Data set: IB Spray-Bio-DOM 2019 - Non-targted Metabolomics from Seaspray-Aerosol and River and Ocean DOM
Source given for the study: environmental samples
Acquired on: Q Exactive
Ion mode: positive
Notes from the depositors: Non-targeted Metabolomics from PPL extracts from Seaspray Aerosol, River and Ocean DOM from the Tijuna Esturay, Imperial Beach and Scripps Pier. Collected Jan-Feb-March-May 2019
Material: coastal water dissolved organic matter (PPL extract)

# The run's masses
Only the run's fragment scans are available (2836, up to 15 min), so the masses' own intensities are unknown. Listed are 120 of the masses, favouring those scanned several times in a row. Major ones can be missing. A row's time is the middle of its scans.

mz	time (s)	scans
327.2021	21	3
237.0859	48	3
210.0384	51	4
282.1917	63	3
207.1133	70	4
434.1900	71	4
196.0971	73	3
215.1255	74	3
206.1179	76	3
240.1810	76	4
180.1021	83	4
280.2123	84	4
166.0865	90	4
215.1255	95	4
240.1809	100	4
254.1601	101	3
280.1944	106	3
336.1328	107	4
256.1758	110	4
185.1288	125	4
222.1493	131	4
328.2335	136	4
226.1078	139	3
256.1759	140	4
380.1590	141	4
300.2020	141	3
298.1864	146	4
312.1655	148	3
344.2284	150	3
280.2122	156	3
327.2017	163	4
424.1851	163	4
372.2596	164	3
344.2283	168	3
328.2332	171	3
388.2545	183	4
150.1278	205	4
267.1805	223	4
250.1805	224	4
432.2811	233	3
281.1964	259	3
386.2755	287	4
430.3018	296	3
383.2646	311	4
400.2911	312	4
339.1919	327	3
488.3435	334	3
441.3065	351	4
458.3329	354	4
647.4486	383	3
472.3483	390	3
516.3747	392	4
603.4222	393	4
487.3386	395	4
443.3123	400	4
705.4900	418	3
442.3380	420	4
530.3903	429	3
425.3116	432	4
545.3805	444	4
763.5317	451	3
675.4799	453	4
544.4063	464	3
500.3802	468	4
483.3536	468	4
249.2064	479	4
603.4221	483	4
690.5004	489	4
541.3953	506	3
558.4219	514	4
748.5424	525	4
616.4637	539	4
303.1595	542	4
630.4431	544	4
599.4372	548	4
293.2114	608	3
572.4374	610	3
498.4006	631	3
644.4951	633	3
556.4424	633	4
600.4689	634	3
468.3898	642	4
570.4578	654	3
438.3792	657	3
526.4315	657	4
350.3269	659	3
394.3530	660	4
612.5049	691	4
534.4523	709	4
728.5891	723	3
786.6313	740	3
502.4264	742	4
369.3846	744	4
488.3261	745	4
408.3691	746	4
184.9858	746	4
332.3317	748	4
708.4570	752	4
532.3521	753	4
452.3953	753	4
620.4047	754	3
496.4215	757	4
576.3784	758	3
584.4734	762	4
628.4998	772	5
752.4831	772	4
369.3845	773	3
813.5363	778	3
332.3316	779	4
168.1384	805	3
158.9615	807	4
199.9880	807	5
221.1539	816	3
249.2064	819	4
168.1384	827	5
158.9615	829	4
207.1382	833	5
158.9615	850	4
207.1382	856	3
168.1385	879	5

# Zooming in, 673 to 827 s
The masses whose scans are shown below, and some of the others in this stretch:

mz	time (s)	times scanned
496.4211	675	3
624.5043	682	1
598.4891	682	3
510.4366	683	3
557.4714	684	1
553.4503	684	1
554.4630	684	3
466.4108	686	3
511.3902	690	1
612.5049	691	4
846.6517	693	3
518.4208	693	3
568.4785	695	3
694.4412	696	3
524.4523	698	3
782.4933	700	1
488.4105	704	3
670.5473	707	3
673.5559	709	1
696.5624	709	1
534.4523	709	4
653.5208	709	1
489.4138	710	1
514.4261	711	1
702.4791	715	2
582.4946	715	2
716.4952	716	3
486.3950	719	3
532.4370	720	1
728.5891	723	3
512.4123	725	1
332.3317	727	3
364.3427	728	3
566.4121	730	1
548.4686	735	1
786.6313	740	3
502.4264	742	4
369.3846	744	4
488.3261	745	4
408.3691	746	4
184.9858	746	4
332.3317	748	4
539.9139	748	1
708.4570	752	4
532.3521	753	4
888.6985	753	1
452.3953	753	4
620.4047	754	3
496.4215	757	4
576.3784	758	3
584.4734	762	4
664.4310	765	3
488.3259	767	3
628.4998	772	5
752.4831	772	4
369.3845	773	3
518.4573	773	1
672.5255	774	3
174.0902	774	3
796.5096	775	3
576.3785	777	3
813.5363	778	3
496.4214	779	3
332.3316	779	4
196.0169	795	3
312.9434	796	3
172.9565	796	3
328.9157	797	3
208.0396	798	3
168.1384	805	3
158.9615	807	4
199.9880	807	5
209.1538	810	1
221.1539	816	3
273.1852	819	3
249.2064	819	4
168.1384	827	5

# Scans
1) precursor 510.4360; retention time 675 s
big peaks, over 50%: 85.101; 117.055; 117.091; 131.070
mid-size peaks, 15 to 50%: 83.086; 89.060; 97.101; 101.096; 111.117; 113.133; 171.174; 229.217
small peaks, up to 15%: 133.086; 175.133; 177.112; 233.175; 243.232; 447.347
C27H60NO7+; most likely C27H56O7 as [M+NH4]+. No structure assigned. This scan alone may not settle the call. (p = 0.82).
Chance of each structure for C27H56O7 [M+NH4]+: 41% CCCCCCCCCCCCCCCOCCOCCOCCOCCOCCOCCO | 59% other
Fragment ions: 83.086: C6H11+ | 85.101: C6H13+ | 97.101: C7H13+ | 101.096: C6H13O+ | 111.117: C8H15+ | 113.133: C8H17+ | 117.055: C5H9O3+ | 117.091: C6H13O2+ | 131.070: C6H11O3+ | 171.174: C11H23O+ | 175.133: C9H19O3+ | 229.217: C14H29O2+ | 233.175: C12H25O4+ | 243.232: C15H31O2+

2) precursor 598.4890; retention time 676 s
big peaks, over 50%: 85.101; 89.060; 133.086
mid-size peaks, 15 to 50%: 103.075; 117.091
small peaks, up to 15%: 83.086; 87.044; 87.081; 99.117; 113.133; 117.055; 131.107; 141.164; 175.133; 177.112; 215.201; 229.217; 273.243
C31H68NO9+; most likely C31H64O9 as [M+NH4]+. No structure assigned. (p = 0.94). Likely class: Organooxygen compounds.
Chance of each structure for C31H64O9 [M+NH4]+: 9% CCCCCCCCCCCCOCCOCCOCCOCCOCCOCCOCCOCCOC(C)C | 4% CCCCCCCCCCCCOCC(C)OCC(C)OCC(C)OCCOCCOCCOCCOCCO | 87% other
Fragment ions: 83.086: C6H11+ | 85.101: C6H13+ | 87.044: C4H7O2+ | 87.081: C5H11O+ | 99.117: C7H15+ | 103.075: C5H11O2+ | 113.133: C8H17+ | 117.055: C5H9O3+ | 117.091: C6H13O2+ | 131.107: C7H15O2+ | 141.164: C10H21+ | 175.133: C9H19O3+ | 215.201: C13H27O2+ | 229.217: C14H29O2+ | 273.243: C16H33O3+

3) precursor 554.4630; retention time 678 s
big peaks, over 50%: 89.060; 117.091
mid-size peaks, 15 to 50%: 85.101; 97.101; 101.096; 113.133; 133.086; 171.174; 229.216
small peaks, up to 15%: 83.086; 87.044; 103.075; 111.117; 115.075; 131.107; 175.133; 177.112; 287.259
Tentatively CCCCCCCCCCCCCCCOCCOCCOCCOCCOCCOCCOCCO or a related isomer (C29H60O8, [M+NH4]+). (p = 0.51). Likely class: Organooxygen compounds.
Fragment ions: 83.086: C6H11+ | 85.101: C6H13+ | 87.044: C4H7O2+ | 97.101: C7H13+ | 101.096: C6H13O+ | 103.075: C5H11O2+ | 111.117: C8H15+ | 113.133: C8H17+ | 115.075: C6H11O2+ | 117.091: C6H13O2+ | 131.107: C7H15O2+ | 171.174: C11H23O+ | 175.133: C9H19O3+ | 229.216: C14H29O2+ | 287.259: C17H35O3+

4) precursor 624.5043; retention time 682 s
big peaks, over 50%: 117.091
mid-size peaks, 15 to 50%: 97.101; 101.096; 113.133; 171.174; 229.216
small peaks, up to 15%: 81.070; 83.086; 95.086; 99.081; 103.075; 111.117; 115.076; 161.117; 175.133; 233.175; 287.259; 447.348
Tentative composition C33H70NO9+. This ion alone may not settle the call. (p = 0.74).
Fragment ions: 81.070: C6H9+ | 83.086: C6H11+ | 95.086: C7H11+ | 97.101: C7H13+ | 99.081: C6H11O+ | 101.096: C6H13O+ | 103.075: C5H11O2+ | 111.117: C8H15+ | 113.133: C8H17+ | 115.076: C6H11O2+ | 117.091: C6H13O2+ | 161.117: C8H17O3+ | 171.174: C11H23O+ | 175.133: C9H19O3+ | 229.216: C14H29O2+ | 233.175: C12H25O4+ | 287.259: C17H35O3+

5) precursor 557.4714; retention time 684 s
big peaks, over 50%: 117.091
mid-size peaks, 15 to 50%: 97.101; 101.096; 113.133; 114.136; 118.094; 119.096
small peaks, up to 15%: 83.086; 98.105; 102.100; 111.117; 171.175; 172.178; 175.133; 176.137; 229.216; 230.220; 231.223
Fragments with one fitting formula: 171.175 C11H23O+, 117.091 C6H13O2+, 113.133 C8H17+, 111.117 C8H15+, 101.096 C6H13O+, 97.101 C7H13+, 83.086 C6H11+. No formula scored well. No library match.

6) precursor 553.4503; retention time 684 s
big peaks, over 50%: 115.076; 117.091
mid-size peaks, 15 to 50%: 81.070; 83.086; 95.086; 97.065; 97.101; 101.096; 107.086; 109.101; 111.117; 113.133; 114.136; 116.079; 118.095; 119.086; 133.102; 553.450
C29H62NO8+; most likely C29H58O8 as [M+NH4]+. No structure assigned. The selected precursor is its M+1 isotope peak. (p = 0.70)

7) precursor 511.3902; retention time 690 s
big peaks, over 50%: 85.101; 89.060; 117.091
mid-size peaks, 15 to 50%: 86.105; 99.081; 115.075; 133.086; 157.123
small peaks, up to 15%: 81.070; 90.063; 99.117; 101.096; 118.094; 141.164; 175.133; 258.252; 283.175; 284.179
Fragments with one fitting formula: 157.123 C9H17O2+, 141.164 C10H21+, 117.091 C6H13O2+, 115.075 C6H11O2+, 101.096 C6H13O+, 99.117 C7H15+, 99.081 C6H11O+, 89.060 C4H9O2+, 85.101 C6H13+, 81.070 C6H9+. No formula scored well. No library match.

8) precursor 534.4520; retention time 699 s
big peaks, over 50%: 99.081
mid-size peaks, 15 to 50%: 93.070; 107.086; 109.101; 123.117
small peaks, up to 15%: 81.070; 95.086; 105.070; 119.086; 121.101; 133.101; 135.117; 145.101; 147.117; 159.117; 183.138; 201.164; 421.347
Tentative composition C33H60NO4+. (p = 0.61).
Fragment ions: 81.070: C6H9+ | 93.070: C7H9+ | 95.086: C7H11+ | 99.081: C6H11O+ | 105.070: C8H9+ | 107.086: C8H11+ | 109.101: C8H13+ | 119.086: C9H11+ | 121.101: C9H13+ | 123.117: C9H15+ | 135.117: C10H15+ | 145.101: C11H13+ | 147.117: C11H15+ | 159.117: C12H15+ | 183.138: C11H19O2+ | 201.164: C15H21+ | 421.347: C30H45O+

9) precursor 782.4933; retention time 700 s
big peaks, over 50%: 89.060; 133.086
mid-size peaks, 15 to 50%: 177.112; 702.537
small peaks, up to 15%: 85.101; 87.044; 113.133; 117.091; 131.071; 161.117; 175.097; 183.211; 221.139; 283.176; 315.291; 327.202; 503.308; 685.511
Tentatively CCCCCCCCCCCCCOCCOCCOCCOCCOCCOCCOCCOCCOCCOCCOCCOS(=O)(=O)O or a related isomer (C35H72O15S, [M+NH4]+). (p = 0.52).
Fragment ions: 85.101: C6H13+ | 87.044: C4H7O2+ | 89.060: C4H9O2+ | 117.091: C6H13O2+ | 177.112: C8H17O4+ | 183.211: C13H27+ | 221.139: C10H21O5+ | 503.308: C22H47O12+ | 685.511: C35H73O12+ loss of H3NO3S

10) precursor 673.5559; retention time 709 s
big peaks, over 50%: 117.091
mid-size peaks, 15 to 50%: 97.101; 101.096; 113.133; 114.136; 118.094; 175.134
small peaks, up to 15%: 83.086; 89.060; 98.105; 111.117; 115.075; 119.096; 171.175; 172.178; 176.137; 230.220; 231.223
Fragments with one fitting formula: 171.175 C11H23O+, 117.091 C6H13O2+, 115.075 C6H11O2+, 113.133 C8H17+, 111.117 C8H15+, 101.096 C6H13O+, 97.101 C7H13+, 89.060 C4H9O2+, 83.086 C6H11+. No formula scored well. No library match.

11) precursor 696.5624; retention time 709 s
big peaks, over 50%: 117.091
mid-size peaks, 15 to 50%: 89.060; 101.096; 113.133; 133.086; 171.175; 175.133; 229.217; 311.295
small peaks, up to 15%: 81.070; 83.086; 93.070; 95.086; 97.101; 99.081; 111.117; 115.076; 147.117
Tentative composition C37H78NO10+. This ion alone may not settle the call. (p = 0.86).
Fragment ions: 81.070: C6H9+ | 83.086: C6H11+ | 93.070: C7H9+ | 95.086: C7H11+ | 97.101: C7H13+ | 99.081: C6H11O+ | 101.096: C6H13O+ | 111.117: C8H15+ | 113.133: C8H17+ | 115.076: C6H11O2+ | 117.091: C6H13O2+ | 147.117: C11H15+ | 171.175: C11H23O+ | 175.133: C9H19O3+ | 229.217: C14H29O2+ | 311.295: C20H39O2+

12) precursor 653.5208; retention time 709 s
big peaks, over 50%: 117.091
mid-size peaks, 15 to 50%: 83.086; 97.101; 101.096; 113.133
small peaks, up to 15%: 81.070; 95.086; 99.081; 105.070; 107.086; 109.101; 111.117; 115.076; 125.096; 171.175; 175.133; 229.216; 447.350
Tentative composition C35H73O10+. This ion alone may not settle the call. (p = 0.61).
Fragment ions: 81.070: C6H9+ | 83.086: C6H11+ | 95.086: C7H11+ | 97.101: C7H13+ | 99.081: C6H11O+ | 101.096: C6H13O+ | 105.070: C8H9+ | 107.086: C8H11+ | 109.101: C8H13+ | 111.117: C8H15+ | 113.133: C8H17+ | 115.076: C6H11O2+ | 117.091: C6H13O2+ | 125.096: C8H13O+ | 171.175: C11H23O+ | 175.133: C9H19O3+ | 229.216: C14H29O2+

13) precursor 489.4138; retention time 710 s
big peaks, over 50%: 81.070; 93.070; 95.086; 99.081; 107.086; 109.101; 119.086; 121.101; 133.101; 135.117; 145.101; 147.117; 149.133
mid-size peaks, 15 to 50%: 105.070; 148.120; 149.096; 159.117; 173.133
C31H54NO3+; most likely C31H50O3 as [M+NH4]+. No structure assigned. The selected precursor is its M+1 isotope peak. (p = 0.87)

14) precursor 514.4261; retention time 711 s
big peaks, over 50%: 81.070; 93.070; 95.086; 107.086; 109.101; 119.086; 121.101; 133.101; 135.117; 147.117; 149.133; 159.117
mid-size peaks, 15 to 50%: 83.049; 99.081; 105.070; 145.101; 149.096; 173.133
Tentative composition C33H56NO3+. (p = 0.81).
Fragment ions: 81.070: C6H9+ | 83.049: C5H7O+ | 93.070: C7H9+ | 95.086: C7H11+ | 99.081: C6H11O+ | 105.070: C8H9+ | 107.086: C8H11+ | 109.101: C8H13+ | 119.086: C9H11+ | 121.101: C9H13+ | 135.117: C10H15+ | 145.101: C11H13+ | 147.117: C11H15+ | 149.096: C10H13O+ | 149.133: C11H17+ | 159.117: C12H15+ | 173.133: C13H17+

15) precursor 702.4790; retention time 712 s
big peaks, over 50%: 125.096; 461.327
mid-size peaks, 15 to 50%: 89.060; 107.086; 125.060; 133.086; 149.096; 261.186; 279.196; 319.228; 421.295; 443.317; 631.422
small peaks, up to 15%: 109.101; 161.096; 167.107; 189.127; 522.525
C37H68NO11+; most likely C37H64O11 as [M+NH4]+. No structure assigned. (p = 0.96). Likely class: Fatty Acyls.
Chance of each structure for C37H64O11 [M+NH4]+: 12% CCC1(C2OC(C3OC(O)(CO)C(C)CC3C)CC2C)CCC(C2(C)CCC3(CC(O)C(C)C(C(C)C(OC)C(C)C(=O)OC)O3)O2)O1 | 4% CCC1(C2OC(C3OC(CO)(OC)C(C)CC3C)CC2C)CCC(C2(C)CCC3(CC(O)C(C)C(C(C)C(OC)C(C)C(=O)O)O3)O2)O1 | 3% CCC1(C2CCC(CC)(C3OC(C4OC(O)(CO)C(C)CC4C)CC3C)O2)CCC2(CC(O)C(C)C(C(C)C(OC)C(C)C(=O)O)O2)O1 | 81% other
Fragment ions: 107.086: C8H11+ | 109.101: C8H13+ | 125.060: C7H9O2+ | 125.096: C8H13O+ | 149.096: C10H13O+ | 161.096: C11H13O+ | 167.107: C10H15O2+ | 189.127: C13H17O+ | 261.186: C17H25O2+ | 279.196: C17H27O3+ | 319.228: C20H31O3+ | 421.295: C25H41O5+ | 631.422: C37H59O8+

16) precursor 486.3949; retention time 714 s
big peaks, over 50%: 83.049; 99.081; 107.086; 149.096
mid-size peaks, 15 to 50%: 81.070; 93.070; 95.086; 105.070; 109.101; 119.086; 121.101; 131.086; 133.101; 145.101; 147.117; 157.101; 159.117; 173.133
Ion formula C31H52NO3+; adduct and structure open. (p = 0.97). Likely class: Prenol lipids.
Fragment ions: 81.070: C6H9+ | 83.049: C5H7O+ | 93.070: C7H9+ | 95.086: C7H11+ | 99.081: C6H11O+ | 105.070: C8H9+ | 107.086: C8H11+ | 109.101: C8H13+ | 119.086: C9H11+ | 121.101: C9H13+ | 131.086: C10H11+ | 145.101: C11H13+ | 147.117: C11H15+ | 149.096: C10H13O+ | 157.101: C12H13+ | 159.117: C12H15+ | 173.133: C13H17+

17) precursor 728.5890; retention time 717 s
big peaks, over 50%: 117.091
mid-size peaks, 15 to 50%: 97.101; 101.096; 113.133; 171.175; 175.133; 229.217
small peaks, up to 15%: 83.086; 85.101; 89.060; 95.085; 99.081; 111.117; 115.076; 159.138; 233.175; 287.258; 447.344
C38H82NO11+; most likely C38H78O11 as [M+NH4]+. No structure assigned. (p = 0.95). Likely class: Organooxygen compounds.
Chance of each structure for C38H78O11 [M+NH4]+: 15% CCCCCCCCOC(C)COC(C)COC(C)COC(C)COC(C)COC(C)COC(C)COC(C)COC(C)COC(C)CO | 12% CCCCCCCCOCC(C)OCC(C)OCC(C)OCC(C)OCC(C)OCC(C)OCC(C)OCC(C)OCC(C)OCC(C)O (in silico) | 73% other
Fragment ions: 83.086: C6H11+ | 85.101: C6H13+ | 95.085: C7H11+ | 97.101: C7H13+ | 99.081: C6H11O+ | 101.096: C6H13O+ | 111.117: C8H15+ | 113.133: C8H17+ | 115.076: C6H11O2+ | 117.091: C6H13O2+ | 159.138: C9H19O2+ | 171.175: C11H23O+ | 175.133: C9H19O3+ | 229.217: C14H29O2+ | 233.175: C12H25O4+ | 287.258: C17H35O3+

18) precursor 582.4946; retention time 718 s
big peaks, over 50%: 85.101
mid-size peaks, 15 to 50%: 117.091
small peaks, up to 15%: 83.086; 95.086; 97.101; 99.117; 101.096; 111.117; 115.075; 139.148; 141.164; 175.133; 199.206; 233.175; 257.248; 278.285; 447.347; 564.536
C31H68NO8+; most likely C31H64O8 as [M+NH4]+. No structure assigned. (p = 0.95). Likely class: Organooxygen compounds.
Chance of each structure for C31H64O8 [M+NH4]+: 19% CCCCCCCCCCOCC(C)OCC(C)OCC(C)OCC(C)OCC(C)OCC(C)OCC(C)O (in silico) | 81% other
Fragment ions: 83.086: C6H11+ | 85.101: C6H13+ | 97.101: C7H13+ | 99.117: C7H15+ | 101.096: C6H13O+ | 111.117: C8H15+ | 117.091: C6H13O2+ | 141.164: C10H21+ | 175.133: C9H19O3+ | 199.206: C13H27O+ | 233.175: C12H25O4+ | 257.248: C16H33O2+ | 278.285: C19H36N+

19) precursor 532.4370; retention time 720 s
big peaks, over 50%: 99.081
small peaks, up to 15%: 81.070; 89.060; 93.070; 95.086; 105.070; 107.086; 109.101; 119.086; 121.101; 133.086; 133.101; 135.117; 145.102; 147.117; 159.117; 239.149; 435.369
C33H58NO4+; most likely C33H54O4 as [M+NH4]+. No structure assigned. (p = 0.79).
Fragment ions: 81.070: C6H9+ | 93.070: C7H9+ | 95.086: C7H11+ | 99.081: C6H11O+ | 105.070: C8H9+ | 107.086: C8H11+ | 109.101: C8H13+ | 119.086: C9H11+ | 121.101: C9H13+ | 135.117: C10H15+ | 145.102: C11H13+ | 147.117: C11H15+ | 159.117: C12H15+

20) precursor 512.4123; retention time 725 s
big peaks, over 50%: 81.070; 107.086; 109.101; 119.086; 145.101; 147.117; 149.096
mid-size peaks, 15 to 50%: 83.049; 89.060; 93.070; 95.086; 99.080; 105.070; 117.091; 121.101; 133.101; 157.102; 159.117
Tentative composition C33H54NO3+. (p = 0.65).
Fragment ions: 81.070: C6H9+ | 83.049: C5H7O+ | 93.070: C7H9+ | 95.086: C7H11+ | 99.080: C6H11O+ | 105.070: C8H9+ | 107.086: C8H11+ | 109.101: C8H13+ | 117.091: C6H13O2+ | 119.086: C9H11+ | 121.101: C9H13+ | 145.101: C11H13+ | 147.117: C11H15+ | 149.096: C10H13O+ | 157.102: C12H13+ | 159.117: C12H15+

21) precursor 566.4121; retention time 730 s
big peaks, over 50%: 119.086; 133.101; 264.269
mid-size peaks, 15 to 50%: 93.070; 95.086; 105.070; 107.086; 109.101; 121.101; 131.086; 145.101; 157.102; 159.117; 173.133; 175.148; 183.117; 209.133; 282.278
Fragments with one fitting formula: 173.133 C13H17+, 159.117 C12H15+, 157.102 C12H13+, 145.101 C11H13+, 131.086 C10H11+, 121.101 C9H13+, 119.086 C9H11+, 109.101 C8H13+, 107.086 C8H11+, 105.070 C8H9+, 95.086 C7H11+, 93.070 C7H9+. No formula scored well. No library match.

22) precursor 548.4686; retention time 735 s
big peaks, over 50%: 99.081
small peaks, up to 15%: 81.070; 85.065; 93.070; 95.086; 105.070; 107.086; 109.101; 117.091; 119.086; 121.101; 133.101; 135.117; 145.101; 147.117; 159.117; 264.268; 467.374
Tentative composition C34H62NO4+. (p = 0.65).
Fragment ions: 81.070: C6H9+ | 85.065: C5H9O+ | 93.070: C7H9+ | 95.086: C7H11+ | 99.081: C6H11O+ | 105.070: C8H9+ | 107.086: C8H11+ | 109.101: C8H13+ | 117.091: C6H13O2+ | 119.086: C9H11+ | 121.101: C9H13+ | 135.117: C10H15+ | 145.101: C11H13+ | 147.117: C11H15+ | 159.117: C12H15+

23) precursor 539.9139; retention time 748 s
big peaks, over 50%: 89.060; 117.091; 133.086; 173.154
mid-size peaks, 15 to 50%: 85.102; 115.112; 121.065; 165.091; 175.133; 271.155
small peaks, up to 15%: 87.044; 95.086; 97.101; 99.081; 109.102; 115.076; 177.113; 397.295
Fragments with one fitting formula: 173.154 C10H21O2+, 165.091 C10H13O2+, 121.065 C8H9O+, 117.091 C6H13O2+, 115.112 C7H15O+, 115.076 C6H11O2+, 109.102 C8H13+, 99.081 C6H11O+, 97.101 C7H13+, 95.086 C7H11+, 89.060 C4H9O2+, 87.044 C4H7O2+, 85.102 C6H13+. No formula scored well. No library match.

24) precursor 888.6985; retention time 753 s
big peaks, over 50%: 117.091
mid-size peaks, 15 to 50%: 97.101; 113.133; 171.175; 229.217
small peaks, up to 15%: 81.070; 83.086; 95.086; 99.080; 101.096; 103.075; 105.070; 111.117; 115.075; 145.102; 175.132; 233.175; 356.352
Fragments with one fitting formula: 117.091 C6H13O2+, 115.075 C6H11O2+, 113.133 C8H17+, 111.117 C8H15+, 105.070 C8H9+, 103.075 C5H11O2+, 101.096 C6H13O+, 99.080 C6H11O+, 97.101 C7H13+, 95.086 C7H11+, 83.086 C6H11+. No formula scored well. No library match.

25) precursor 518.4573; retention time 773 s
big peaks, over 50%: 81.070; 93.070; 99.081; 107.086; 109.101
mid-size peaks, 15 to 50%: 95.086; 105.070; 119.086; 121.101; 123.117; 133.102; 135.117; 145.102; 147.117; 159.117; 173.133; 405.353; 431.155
Tentative composition C33H60NO3+. This ion alone may not settle the call. (p = 0.73).
Fragment ions: 81.070: C6H9+ | 93.070: C7H9+ | 95.086: C7H11+ | 99.081: C6H11O+ | 105.070: C8H9+ | 107.086: C8H11+ | 109.101: C8H13+ | 119.086: C9H11+ | 121.101: C9H13+ | 123.117: C9H15+ | 135.117: C10H15+ | 145.102: C11H13+ | 147.117: C11H15+ | 159.117: C12H15+ | 173.133: C13H17+ | 405.353: C30H45+

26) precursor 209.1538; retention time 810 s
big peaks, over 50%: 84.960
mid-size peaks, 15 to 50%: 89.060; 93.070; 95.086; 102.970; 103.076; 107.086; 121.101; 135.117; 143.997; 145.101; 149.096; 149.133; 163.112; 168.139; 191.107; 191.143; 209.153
Ion formula C13H21O2+; adduct and structure open. (p = 1.00).
Fragment ions: 93.070: C7H9+ | 95.086: C7H11+ | 103.076: C5H11O2+ | 107.086: C8H11+ | 121.101: C9H13+ loss of C4H8O2 | 135.117: C10H15+ loss of C3H6O2 | 145.101: C11H13+ | 149.096: C10H13O+ loss of C3H8O | 149.133: C11H17+ loss of C2H4O2 | 163.112: C11H15O+ loss of C2H6O | 191.143: C13H19O+ loss of H2O | 209.153: C13H21O2+ (precursor)

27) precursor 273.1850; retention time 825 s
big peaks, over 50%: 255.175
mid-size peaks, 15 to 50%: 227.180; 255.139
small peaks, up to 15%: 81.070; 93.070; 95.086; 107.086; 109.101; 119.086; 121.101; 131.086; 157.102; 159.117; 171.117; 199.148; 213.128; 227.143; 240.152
Losses from the precursor: H2O to 255.175, CH2O2 to 227.180, C2H6O to 227.143. Fragments with one fitting formula: 171.117 C13H15+, 159.117 C12H15+, 157.102 C12H13+, 131.086 C10H11+, 121.101 C9H13+, 119.086 C9H11+, 109.101 C8H13+, 107.086 C8H11+, 95.086 C7H11+, 93.070 C7H9+, 81.070 C6H9+. No formula scored well. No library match.

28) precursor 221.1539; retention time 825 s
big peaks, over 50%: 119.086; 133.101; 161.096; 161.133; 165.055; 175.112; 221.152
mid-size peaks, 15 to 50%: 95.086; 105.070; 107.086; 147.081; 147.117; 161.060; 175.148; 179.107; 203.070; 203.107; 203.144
Losses from the precursor: H2O to 203.144, C3H6 to 179.107, C2H6O to 175.112, C2H4O2 to 161.133. Formula candidates: C14H21O2+ 0.91. Assuming C14H21O2+: assigned ions: 203.144 C14H19O+, 179.107 C11H15O2+, 175.148 C13H19+, 175.112 C12H15O+, 161.133 C12H17+, 161.096 C11H13O+, 147.117 C11H15+, 147.081 C10H11O+, 119.086 C9H11+, 107.086 C8H11+, 105.070 C8H9+, 95.086 C7H11+. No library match.

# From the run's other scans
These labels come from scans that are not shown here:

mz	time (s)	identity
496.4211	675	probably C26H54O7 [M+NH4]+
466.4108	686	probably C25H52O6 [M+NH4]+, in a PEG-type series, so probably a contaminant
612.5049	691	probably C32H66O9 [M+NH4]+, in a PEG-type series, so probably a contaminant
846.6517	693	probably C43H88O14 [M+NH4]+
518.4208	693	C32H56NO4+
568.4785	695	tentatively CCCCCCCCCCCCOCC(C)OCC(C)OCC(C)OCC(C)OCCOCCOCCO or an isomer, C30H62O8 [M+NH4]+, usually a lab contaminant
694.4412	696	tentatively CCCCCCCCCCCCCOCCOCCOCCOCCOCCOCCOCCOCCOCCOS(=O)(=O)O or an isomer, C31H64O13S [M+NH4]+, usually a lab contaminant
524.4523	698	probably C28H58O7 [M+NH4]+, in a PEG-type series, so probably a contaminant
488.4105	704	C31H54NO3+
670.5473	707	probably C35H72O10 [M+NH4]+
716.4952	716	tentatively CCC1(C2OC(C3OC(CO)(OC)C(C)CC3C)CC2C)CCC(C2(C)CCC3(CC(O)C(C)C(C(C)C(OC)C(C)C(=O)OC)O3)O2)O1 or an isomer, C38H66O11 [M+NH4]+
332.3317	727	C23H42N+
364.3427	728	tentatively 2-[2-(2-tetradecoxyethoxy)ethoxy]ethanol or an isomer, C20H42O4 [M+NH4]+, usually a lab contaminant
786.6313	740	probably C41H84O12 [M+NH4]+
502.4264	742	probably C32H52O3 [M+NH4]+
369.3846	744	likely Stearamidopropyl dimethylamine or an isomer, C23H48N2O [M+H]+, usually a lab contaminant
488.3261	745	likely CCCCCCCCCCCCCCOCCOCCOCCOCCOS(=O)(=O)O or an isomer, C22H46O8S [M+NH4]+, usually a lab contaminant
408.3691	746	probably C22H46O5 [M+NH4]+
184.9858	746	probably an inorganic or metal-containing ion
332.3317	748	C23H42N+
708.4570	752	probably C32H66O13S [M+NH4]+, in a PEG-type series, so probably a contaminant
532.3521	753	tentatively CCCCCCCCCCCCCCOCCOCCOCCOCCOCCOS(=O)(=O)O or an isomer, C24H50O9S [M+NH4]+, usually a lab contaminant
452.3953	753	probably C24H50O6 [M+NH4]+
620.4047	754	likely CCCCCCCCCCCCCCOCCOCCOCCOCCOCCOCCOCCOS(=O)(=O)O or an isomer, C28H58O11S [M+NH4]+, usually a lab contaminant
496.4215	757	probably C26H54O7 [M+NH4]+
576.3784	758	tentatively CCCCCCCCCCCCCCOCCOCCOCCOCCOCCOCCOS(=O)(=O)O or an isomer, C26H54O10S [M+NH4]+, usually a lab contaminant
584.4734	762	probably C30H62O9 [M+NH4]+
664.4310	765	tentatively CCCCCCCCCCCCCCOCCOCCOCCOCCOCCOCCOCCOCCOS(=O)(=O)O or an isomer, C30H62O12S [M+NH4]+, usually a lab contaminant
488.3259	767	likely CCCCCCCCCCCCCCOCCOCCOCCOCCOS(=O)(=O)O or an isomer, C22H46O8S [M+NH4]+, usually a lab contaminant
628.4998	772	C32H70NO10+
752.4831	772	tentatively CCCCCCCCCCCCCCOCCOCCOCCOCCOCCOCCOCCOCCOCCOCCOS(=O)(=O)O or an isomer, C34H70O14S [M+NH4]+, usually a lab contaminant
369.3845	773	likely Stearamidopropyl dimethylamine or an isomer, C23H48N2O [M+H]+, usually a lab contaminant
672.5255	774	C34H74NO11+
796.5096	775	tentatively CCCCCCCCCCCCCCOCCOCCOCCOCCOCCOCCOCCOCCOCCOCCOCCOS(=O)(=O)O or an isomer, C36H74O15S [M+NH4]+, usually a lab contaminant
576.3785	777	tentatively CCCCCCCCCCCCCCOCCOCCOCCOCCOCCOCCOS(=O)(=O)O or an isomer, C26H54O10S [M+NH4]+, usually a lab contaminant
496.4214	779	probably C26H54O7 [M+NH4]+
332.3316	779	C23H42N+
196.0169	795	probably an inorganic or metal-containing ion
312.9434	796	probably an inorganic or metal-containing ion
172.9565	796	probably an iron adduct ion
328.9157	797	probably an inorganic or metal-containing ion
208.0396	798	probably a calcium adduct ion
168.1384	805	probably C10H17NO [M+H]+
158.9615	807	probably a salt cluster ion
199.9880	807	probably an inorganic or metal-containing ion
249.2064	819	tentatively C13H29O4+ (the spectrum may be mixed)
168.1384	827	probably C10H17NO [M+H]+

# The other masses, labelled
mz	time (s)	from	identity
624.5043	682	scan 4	tentatively C33H70NO9+
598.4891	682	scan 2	probably C31H64O9 [M+NH4]+, in a PEG-type series, so probably a contaminant
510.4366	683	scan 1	probably C27H56O7 [M+NH4]+, in a PEG-type series, so probably a contaminant
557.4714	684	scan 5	unknown
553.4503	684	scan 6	perhaps an isotope peak of C29H62NO8+
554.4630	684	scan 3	tentatively CCCCCCCCCCCCCCCOCCOCCOCCOCCOCCOCCOCCO or an isomer, C29H60O8 [M+NH4]+, usually a lab contaminant
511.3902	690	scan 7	unknown
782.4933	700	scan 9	tentatively CCCCCCCCCCCCCOCCOCCOCCOCCOCCOCCOCCOCCOCCOCCOCCOS(=O)(=O)O or an isomer, C35H72O15S [M+NH4]+, usually a lab contaminant
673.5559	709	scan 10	unknown
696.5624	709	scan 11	tentatively C37H78NO10+
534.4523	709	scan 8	tentatively C33H60NO4+
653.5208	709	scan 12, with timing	probably [M+H]+ of the molecule that gives 670.5473 (C35H72O10)
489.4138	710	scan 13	perhaps an isotope peak of C31H54NO3+
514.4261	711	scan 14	tentatively C33H56NO3+
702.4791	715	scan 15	probably C37H64O11 [M+NH4]+
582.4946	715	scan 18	probably C31H64O8 [M+NH4]+
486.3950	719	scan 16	C31H52NO3+
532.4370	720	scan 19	probably C33H54O4 [M+NH4]+
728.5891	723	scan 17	probably C38H78O11 [M+NH4]+
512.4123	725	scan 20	tentatively C33H54NO3+
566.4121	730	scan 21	unknown
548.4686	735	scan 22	tentatively C34H62NO4+
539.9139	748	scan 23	unknown
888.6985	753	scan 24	unknown
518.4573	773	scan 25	tentatively C33H60NO3+
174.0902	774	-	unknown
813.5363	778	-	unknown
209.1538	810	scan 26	C13H21O2+
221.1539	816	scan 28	unknown
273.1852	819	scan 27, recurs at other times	unknown (perhaps background, or a peak's tail)

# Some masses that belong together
- At 707 s, 2 masses probably come from one molecule, C35H72O10: 670.5473 [M+NH4]+ and 653.5208 [M+H]+.